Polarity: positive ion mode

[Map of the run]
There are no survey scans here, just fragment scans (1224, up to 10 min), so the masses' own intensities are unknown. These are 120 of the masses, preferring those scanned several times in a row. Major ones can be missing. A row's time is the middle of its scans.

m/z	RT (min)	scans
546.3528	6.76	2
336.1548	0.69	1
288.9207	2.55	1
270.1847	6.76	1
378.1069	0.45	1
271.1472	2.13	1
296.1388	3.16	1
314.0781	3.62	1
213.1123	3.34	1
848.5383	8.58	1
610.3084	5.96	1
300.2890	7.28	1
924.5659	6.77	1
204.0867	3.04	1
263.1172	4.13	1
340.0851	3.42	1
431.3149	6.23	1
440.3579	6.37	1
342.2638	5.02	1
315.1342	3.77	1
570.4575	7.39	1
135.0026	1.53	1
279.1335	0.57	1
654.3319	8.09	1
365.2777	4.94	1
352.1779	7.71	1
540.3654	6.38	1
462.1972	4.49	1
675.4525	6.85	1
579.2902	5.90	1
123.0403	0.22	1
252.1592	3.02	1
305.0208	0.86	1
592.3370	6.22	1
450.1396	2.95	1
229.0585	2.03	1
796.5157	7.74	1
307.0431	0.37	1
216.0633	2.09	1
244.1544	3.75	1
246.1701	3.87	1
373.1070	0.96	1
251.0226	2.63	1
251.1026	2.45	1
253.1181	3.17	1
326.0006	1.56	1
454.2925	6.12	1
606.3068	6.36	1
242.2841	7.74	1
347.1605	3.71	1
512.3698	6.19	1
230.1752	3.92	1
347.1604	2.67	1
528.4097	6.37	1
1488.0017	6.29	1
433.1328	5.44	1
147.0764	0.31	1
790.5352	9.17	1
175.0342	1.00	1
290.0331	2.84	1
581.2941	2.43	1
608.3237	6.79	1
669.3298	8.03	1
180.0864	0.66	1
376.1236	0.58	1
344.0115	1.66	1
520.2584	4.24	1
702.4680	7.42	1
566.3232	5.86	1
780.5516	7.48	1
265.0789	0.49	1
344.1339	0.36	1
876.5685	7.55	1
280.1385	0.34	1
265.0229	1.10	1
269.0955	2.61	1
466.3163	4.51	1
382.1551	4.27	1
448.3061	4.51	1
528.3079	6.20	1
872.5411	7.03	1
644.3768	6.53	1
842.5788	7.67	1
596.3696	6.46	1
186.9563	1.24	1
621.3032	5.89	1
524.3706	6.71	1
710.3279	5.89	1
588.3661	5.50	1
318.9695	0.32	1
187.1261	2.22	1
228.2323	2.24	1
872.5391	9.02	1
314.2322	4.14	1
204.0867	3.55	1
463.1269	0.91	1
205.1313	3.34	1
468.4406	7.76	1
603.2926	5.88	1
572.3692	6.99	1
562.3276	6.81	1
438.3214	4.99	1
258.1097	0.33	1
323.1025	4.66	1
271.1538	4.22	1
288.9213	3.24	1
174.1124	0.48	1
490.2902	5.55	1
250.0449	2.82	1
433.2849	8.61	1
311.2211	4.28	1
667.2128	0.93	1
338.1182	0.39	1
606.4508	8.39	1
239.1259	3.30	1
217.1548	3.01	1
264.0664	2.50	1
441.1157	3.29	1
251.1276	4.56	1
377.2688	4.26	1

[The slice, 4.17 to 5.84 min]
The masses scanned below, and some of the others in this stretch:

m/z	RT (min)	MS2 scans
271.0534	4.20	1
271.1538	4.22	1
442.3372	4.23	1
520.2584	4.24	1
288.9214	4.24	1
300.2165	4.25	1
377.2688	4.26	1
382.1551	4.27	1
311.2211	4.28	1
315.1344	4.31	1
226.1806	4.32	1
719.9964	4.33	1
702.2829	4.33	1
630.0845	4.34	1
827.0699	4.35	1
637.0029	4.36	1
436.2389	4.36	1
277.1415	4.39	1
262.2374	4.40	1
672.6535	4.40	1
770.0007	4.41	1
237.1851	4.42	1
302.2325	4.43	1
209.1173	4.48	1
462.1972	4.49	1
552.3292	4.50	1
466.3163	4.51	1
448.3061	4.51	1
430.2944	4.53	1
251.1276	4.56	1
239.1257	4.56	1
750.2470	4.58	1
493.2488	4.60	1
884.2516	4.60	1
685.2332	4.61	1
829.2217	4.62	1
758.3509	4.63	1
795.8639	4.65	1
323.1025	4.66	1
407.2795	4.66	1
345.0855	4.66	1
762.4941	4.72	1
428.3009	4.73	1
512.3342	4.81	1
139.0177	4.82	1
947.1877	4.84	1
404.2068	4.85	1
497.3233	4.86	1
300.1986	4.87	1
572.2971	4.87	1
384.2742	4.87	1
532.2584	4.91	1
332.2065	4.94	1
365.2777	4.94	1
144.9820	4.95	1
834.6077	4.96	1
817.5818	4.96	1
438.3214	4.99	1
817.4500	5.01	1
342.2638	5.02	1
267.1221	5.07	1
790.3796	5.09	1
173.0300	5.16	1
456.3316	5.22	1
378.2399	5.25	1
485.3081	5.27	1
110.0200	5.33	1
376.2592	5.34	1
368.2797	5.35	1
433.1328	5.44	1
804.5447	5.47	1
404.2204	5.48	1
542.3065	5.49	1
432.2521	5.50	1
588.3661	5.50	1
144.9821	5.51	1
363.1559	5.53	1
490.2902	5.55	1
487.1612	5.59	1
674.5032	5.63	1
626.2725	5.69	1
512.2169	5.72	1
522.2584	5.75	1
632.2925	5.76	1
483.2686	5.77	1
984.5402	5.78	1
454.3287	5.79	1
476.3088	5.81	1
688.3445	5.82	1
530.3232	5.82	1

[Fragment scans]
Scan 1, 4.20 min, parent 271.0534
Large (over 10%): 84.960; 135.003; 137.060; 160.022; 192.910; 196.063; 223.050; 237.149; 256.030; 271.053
Best ion formula, uncertain: C14H11N2O2S+. Another ion of the same compound would help confirm this.

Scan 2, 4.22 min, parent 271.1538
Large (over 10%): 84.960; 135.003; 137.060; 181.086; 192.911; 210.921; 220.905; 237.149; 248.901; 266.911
Best ion formula, uncertain: C14H23O5+. Another ion of the same compound would help confirm this. Much of the strong signal is not assigned to this ion.

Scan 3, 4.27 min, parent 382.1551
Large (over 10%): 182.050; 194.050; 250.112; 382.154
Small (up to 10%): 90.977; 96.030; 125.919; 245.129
Likely CSc1nc(NCC=C(C)C)c2ncn(C3OC(CO)C(O)C3O)c2n1 (C16H23N5O4S, [M+H]+). Confidence 0.77.
Candidates for C16H23N5O4S [M+H]+, with the chance of each: CSc1nc(NCC=C(C)C)c2ncn(C3OC(CO)C(O)C3O)c2n1: 77%; none of these: 23%
Peak formulas, by exact mass: 382.154 = C16H24N5O4S+ precursor; 250.112 = C11H16N5S+ (piece *n1cnc2c(NCC=C(C)C)nc(SC)nc21); 245.129 = C14H17N2O2+ (C2H7N3O2S lost); 194.050 = C7H8N5S+ (C9H16O4 lost); 182.050 = C6H8N5S+

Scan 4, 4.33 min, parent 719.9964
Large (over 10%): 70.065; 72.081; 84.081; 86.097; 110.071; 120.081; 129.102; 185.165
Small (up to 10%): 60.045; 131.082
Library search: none. No confident formula. Fragments with one fitting formula: 131.082 C5H11N2O2+, 129.102 C6H13N2O+, 120.081 C8H10N+, 110.071 C5H8N3+, 86.097 C5H12N+, 84.081 C5H10N+, 72.081 C4H10N+, 70.065 C4H8N+, 60.045 C2H6NO+.

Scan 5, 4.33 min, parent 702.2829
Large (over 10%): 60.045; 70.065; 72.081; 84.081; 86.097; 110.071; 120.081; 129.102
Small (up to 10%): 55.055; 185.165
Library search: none. No confident formula. Fragments with one fitting formula: 129.102 C6H13N2O+, 120.081 C8H10N+, 110.071 C5H8N3+, 86.097 C5H12N+, 84.081 C5H10N+, 72.081 C4H10N+, 70.065 C4H8N+, 60.045 C2H6NO+, 55.055 C4H7+.

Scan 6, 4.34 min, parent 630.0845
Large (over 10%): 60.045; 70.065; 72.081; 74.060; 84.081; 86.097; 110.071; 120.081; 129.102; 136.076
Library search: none. No confident formula. Fragments with one fitting formula: 136.076 C8H10NO+, 129.102 C6H13N2O+, 120.081 C8H10N+, 110.071 C5H8N3+, 86.097 C5H12N+, 84.081 C5H10N+, 74.060 C3H8NO+, 72.081 C4H10N+, 70.065 C4H8N+, 60.045 C2H6NO+.

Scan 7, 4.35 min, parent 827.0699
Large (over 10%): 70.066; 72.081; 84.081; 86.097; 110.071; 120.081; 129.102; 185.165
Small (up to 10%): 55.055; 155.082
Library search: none. No confident formula. Fragments with one fitting formula: 155.082 C7H11N2O2+, 129.102 C6H13N2O+, 120.081 C8H10N+, 110.071 C5H8N3+, 86.097 C5H12N+, 84.081 C5H10N+, 72.081 C4H10N+, 70.066 C4H8N+, 55.055 C4H7+.

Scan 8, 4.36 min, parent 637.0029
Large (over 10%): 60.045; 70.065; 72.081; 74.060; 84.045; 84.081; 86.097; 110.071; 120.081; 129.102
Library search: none. No confident formula. Fragments with one fitting formula: 120.081 C8H10N+, 110.071 C5H8N3+, 86.097 C5H12N+, 84.081 C5H10N+, 84.045 C4H6NO+, 74.060 C3H8NO+, 72.081 C4H10N+, 70.065 C4H8N+, 60.045 C2H6NO+.

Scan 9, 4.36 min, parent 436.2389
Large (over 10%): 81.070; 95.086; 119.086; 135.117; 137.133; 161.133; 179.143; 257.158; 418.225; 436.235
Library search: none. Candidate ion formulas, none certain: C26H31FN3O2+, score 0.21. Fragments with one fitting formula: 161.133 C12H17+, 137.133 C10H17+, 135.117 C10H15+, 119.086 C9H11+, 95.086 C7H11+, 81.070 C6H9+.

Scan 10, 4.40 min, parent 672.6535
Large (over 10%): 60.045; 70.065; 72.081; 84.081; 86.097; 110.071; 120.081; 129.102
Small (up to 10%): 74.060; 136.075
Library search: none. No confident formula. Fragments with one fitting formula: 129.102 C6H13N2O+, 120.081 C8H10N+, 110.071 C5H8N3+, 86.097 C5H12N+, 84.081 C5H10N+, 74.060 C3H8NO+, 72.081 C4H10N+, 70.065 C4H8N+, 60.045 C2H6NO+.

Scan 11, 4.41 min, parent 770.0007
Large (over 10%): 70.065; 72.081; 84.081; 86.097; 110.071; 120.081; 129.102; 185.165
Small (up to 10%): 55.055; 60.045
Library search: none. No confident formula. Fragments with one fitting formula: 129.102 C6H13N2O+, 120.081 C8H10N+, 110.071 C5H8N3+, 86.097 C5H12N+, 84.081 C5H10N+, 72.081 C4H10N+, 70.065 C4H8N+, 60.045 C2H6NO+, 55.055 C4H7+.

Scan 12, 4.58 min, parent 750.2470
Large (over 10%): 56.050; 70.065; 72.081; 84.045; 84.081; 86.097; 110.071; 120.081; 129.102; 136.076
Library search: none. Candidate ion formulas, none certain: C41H40N3O9S+, score 0.22. Fragments with one fitting formula: 136.076 C8H10NO+, 129.102 C6H13N2O+, 120.081 C8H10N+, 110.071 C5H8N3+, 86.097 C5H12N+, 84.081 C5H10N+, 84.045 C4H6NO+, 72.081 C4H10N+, 70.065 C4H8N+, 56.050 C3H6N+.

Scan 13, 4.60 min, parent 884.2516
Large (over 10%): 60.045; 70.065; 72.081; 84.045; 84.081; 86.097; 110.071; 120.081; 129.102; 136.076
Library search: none. No confident formula. Fragments with one fitting formula: 136.076 C8H10NO+, 129.102 C6H13N2O+, 120.081 C8H10N+, 110.071 C5H8N3+, 86.097 C5H12N+, 84.081 C5H10N+, 84.045 C4H6NO+, 72.081 C4H10N+, 70.065 C4H8N+, 60.045 C2H6NO+.

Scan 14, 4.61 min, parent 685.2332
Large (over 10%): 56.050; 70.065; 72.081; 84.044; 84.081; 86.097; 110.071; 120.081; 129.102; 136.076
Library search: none. No confident formula. Fragments with one fitting formula: 136.076 C8H10NO+, 129.102 C6H13N2O+, 120.081 C8H10N+, 110.071 C5H8N3+, 86.097 C5H12N+, 84.081 C5H10N+, 84.044 C4H6NO+, 72.081 C4H10N+, 70.065 C4H8N+, 56.050 C3H6N+.

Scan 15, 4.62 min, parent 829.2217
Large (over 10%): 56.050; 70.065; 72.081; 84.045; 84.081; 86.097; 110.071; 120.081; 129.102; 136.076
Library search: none. No confident formula. Fragments with one fitting formula: 136.076 C8H10NO+, 129.102 C6H13N2O+, 120.081 C8H10N+, 110.071 C5H8N3+, 86.097 C5H12N+, 84.081 C5H10N+, 84.045 C4H6NO+, 72.081 C4H10N+, 70.065 C4H8N+, 56.050 C3H6N+.

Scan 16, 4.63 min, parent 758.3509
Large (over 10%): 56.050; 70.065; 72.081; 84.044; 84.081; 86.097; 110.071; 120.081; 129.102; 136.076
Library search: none. No confident formula. Fragments with one fitting formula: 136.076 C8H10NO+, 129.102 C6H13N2O+, 120.081 C8H10N+, 110.071 C5H8N3+, 86.097 C5H12N+, 84.081 C5H10N+, 84.044 C4H6NO+, 72.081 C4H10N+, 70.065 C4H8N+, 56.050 C3H6N+.

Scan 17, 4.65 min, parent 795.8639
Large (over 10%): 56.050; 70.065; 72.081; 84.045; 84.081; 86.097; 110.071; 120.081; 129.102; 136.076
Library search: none. No confident formula. Fragments with one fitting formula: 136.076 C8H10NO+, 129.102 C6H13N2O+, 120.081 C8H10N+, 110.071 C5H8N3+, 86.097 C5H12N+, 84.081 C5H10N+, 84.045 C4H6NO+, 72.081 C4H10N+, 70.065 C4H8N+, 56.050 C3H6N+.

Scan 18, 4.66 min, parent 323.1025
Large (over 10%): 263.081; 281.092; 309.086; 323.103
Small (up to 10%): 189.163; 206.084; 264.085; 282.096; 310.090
[M+H]+ of C18H14N2O4; best candidate, uncertain: COC(=O)c1cc2c([nH]c3ccccc32)c(-c2ccc(CO)o2)n1. Confidence 0.63.
Candidates for C18H14N2O4 [M+H]+, with the chance of each: COC(=O)c1cc2c([nH]c3ccccc32)c(-c2ccc(CO)o2)n1: 63%; none of these: 37%
Peak formulas, by exact mass: 323.103 = C18H15N2O4+ precursor; 309.086 = C17H13N2O4+ (CH2 lost); 281.092 = C16H13N2O3+ (C2H2O lost); 263.081 = C16H11N2O2+ (C2H4O2 lost)

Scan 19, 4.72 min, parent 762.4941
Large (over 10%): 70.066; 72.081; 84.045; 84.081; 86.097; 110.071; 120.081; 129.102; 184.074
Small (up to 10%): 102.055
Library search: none. No confident formula. Fragments with one fitting formula: 129.102 C6H13N2O+, 120.081 C8H10N+, 110.071 C5H8N3+, 102.055 C4H8NO2+, 86.097 C5H12N+, 84.081 C5H10N+, 84.045 C4H6NO+, 72.081 C4H10N+, 70.066 C4H8N+.

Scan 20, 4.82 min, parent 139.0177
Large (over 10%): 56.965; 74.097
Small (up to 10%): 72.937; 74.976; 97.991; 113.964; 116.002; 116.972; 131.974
Likely inorganic or metal-containing ion. Confidence 0.80.

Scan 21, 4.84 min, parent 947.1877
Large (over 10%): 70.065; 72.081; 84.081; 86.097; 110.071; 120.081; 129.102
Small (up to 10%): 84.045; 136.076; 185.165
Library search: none. No confident formula. Fragments with one fitting formula: 136.076 C8H10NO+, 120.081 C8H10N+, 86.097 C5H12N+, 84.081 C5H10N+, 84.045 C4H6NO+, 72.081 C4H10N+, 70.065 C4H8N+.

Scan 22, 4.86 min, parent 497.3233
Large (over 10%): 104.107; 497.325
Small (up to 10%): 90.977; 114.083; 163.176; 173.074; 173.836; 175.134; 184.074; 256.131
Best ion formula, uncertain: C29H46NaO5+. Another ion of the same compound would help confirm this.

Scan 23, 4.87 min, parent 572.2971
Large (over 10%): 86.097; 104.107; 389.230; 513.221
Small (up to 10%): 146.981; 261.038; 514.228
Best ion formula, uncertain: C26H48NNaO9P+. Confidence 0.56.
Peak formulas, by exact mass: 513.221 = C23H39NaO9P+ (C3H9N lost); 146.981 = C2H5NaO4P+; 104.107 = C5H14NO+; 86.097 = C5H12N+

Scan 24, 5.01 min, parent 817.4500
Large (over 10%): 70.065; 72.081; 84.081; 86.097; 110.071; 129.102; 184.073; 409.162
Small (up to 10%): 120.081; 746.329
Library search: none. No confident formula. Fragments with one fitting formula: 120.081 C8H10N+, 110.071 C5H8N3+, 86.097 C5H12N+, 84.081 C5H10N+, 72.081 C4H10N+, 70.065 C4H8N+.

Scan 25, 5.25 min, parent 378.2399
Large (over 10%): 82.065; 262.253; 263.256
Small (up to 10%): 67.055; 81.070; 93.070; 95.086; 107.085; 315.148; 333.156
Composition C18H37NO5P+; not identified further.

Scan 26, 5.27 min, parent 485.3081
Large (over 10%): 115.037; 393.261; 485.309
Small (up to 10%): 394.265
C24H46NaO8+; most likely C24H46O8 as [M+Na]+. No structure assigned. Confidence 0.84.
Peak formulas, by exact mass: 485.309 = C24H46NaO8+ precursor; 393.261 = C21H38NaO5+ (C3H8O3 lost); 115.037 = C3H8NaO3+

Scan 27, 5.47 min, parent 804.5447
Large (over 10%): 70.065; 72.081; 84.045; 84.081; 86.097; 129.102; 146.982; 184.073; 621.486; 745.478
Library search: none. No confident formula. Fragments with one fitting formula: 129.102 C6H13N2O+, 86.097 C5H12N+, 84.081 C5H10N+, 84.045 C4H6NO+, 72.081 C4H10N+, 70.065 C4H8N+.

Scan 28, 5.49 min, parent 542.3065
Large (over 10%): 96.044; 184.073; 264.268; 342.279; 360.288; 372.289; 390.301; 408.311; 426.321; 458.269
C24H49NO10P+; most likely C24H48NO10P as [M+H]+. No structure assigned. Confidence 0.72.
Peak formulas, by exact mass: 458.269 = C23H41NO6P+; 342.279 = C23H36NO+; 264.268 = C18H34N+; 184.073 = C5H15NO4P+; 96.044 = C5H6NO+

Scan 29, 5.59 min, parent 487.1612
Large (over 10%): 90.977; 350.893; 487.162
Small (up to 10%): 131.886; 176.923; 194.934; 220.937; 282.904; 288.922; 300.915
Best ion formula, uncertain: C20H34NaO8P2+. Another ion of the same compound would help confirm this.

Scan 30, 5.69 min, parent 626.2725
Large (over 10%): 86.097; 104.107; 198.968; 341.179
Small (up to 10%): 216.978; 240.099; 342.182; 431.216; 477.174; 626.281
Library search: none. No confident formula. Fragments with one fitting formula: 104.107 C5H14NO+, 86.097 C5H12N+.

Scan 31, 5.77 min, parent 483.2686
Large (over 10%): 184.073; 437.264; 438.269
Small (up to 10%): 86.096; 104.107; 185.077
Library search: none. No confident formula. Losses from the precursor: CH2O2 to 437.264. Fragments with one fitting formula: 86.096 C5H12N+.

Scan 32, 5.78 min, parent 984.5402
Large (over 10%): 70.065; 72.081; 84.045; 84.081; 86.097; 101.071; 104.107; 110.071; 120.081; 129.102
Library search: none. No confident formula. Fragments with one fitting formula: 129.102 C6H13N2O+, 120.081 C8H10N+, 110.071 C5H8N3+, 104.107 C5H14NO+, 101.071 C4H9N2O+, 86.097 C5H12N+, 84.081 C5H10N+, 84.045 C4H6NO+, 72.081 C4H10N+, 70.065 C4H8N+.

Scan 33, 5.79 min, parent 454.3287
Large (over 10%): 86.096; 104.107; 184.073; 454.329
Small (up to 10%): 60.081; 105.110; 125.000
Likely the lipid LPC O-14:0 (C22H48NO6P, [M+H]+). Confidence 0.81.
Peak formulas, by exact mass: 454.329 = C22H49NO6P+ precursor; 184.073 = C5H15NO4P+; 125.000 = C2H6O4P+; 104.107 = C5H14NO+; 86.096 = C5H12N+

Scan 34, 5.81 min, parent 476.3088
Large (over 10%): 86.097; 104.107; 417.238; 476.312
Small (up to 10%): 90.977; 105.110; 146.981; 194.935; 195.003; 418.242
Elutes with scan 33, and the two masses fit one molecule, C22H48NO6P, as [M+H]+ there and [M+Na]+ here. Likely the lipid LPC O-14:0 (C22H48NO6P, [M+Na]+). Confidence 0.83.
Peak formulas, by exact mass: 476.312 = C22H48NNaO6P+ precursor; 417.238 = C19H39NaO6P+ (C3H9N lost); 104.107 = C5H14NO+; 86.097 = C5H12N+

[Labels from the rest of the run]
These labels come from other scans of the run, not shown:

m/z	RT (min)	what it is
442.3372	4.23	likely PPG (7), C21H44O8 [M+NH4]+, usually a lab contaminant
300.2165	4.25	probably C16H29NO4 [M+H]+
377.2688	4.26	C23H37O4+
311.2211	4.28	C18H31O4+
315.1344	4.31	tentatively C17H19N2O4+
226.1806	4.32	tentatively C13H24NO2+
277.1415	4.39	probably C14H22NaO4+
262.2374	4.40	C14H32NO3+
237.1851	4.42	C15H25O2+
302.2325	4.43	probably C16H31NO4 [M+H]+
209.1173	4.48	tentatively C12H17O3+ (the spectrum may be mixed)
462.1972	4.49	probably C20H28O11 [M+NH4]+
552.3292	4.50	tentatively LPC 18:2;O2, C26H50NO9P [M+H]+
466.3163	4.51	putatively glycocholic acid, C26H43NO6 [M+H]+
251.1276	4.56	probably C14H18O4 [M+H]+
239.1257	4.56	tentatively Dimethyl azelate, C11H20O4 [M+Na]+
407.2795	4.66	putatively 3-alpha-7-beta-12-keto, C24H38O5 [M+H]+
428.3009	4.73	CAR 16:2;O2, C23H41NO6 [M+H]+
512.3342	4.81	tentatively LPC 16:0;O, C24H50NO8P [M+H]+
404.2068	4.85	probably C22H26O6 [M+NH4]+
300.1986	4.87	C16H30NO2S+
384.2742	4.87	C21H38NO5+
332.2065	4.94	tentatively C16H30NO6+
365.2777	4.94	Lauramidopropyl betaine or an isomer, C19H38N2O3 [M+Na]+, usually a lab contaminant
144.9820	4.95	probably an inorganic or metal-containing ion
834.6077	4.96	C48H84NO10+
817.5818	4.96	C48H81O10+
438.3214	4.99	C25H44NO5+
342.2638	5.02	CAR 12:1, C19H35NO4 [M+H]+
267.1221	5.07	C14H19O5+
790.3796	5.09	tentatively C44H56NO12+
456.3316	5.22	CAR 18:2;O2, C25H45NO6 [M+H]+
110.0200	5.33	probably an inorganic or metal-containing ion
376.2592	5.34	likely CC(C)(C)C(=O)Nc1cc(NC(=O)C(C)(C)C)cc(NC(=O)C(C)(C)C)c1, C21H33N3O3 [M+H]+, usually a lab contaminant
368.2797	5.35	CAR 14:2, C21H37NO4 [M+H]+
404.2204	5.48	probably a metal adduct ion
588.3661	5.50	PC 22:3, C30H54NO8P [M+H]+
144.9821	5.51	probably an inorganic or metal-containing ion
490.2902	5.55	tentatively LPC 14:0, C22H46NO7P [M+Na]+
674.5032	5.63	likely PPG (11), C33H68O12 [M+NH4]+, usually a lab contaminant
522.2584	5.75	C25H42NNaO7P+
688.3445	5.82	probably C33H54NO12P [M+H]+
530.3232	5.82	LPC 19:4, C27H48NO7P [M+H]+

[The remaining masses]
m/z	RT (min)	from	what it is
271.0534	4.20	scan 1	tentatively C14H11N2O2S+
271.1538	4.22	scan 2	tentatively C14H23O5+ (the spectrum may be mixed)
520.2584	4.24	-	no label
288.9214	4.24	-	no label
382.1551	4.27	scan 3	likely CSc1nc(NCC=C(C)C)c2ncn(C3OC(CO)C(O)C3O)c2n1, C16H23N5O4S [M+H]+
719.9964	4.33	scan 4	no label
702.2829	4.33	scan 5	no label
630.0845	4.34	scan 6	no label
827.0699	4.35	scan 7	no label
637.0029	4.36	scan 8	no label
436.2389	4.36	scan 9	no label
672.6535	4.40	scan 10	no label
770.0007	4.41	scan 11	no label
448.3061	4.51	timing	probably [M+H-H2O]+ of the molecule that gives 466.3163 (putatively glycocholic acid)
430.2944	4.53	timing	probably [M+H-2H2O]+ of the molecule that gives 466.3163 (putatively glycocholic acid)
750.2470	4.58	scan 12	no label
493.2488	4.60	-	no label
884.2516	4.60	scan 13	no label
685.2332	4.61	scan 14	no label
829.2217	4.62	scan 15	no label
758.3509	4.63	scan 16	no label
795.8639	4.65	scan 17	no label
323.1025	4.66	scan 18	tentatively COC(=O)c1cc2c([nH]c3ccccc32)c(-c2ccc(CO)o2)n1, C18H14N2O4 [M+H]+
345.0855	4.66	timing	probably [M+Na]+ of the molecule that gives 323.1025 (C18H14N2O4)
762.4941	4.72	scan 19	no label
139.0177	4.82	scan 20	probably an inorganic or metal-containing ion
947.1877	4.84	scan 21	no label
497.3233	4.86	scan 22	tentatively C29H46NaO5+
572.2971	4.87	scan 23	tentatively C26H48NNaO9P+
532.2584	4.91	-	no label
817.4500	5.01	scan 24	no label
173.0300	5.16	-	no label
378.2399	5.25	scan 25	probably C18H37NO5P+
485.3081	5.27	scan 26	probably C24H46O8 [M+Na]+
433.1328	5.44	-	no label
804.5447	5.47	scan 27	no label
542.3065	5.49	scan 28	probably C24H48NO10P [M+H]+
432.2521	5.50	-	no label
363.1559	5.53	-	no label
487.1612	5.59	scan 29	tentatively C20H34NaO8P2+
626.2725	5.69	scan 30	no label
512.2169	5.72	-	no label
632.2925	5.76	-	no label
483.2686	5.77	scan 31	no label
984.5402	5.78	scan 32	no label
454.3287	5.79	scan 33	likely LPC O-14:0, C22H48NO6P [M+H]+
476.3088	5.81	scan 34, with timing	probably [M+Na]+ of the molecule that gives 454.3287 (likely LPC O-14:0)

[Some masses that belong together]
- At 4.51 min, 3 masses probably come from one molecule, putatively glycocholic acid (C26H43NO6): 466.3163 [M+H]+, 448.3061 [M+H-H2O]+ and 430.2944 [M+H-2H2O]+.
- At 4.66 min, 2 masses probably come from one molecule, tentatively COC(=O)c1cc2c([nH]c3ccccc32)c(-c2ccc(CO)o2)n1 (C18H14N2O4): 323.1025 [M+H]+ and 345.0855 [M+Na]+.
- At 5.79 min, 2 masses probably come from one molecule, likely LPC O-14:0 (C22H48NO6P): 454.3287 [M+H]+ and 476.3088 [M+Na]+.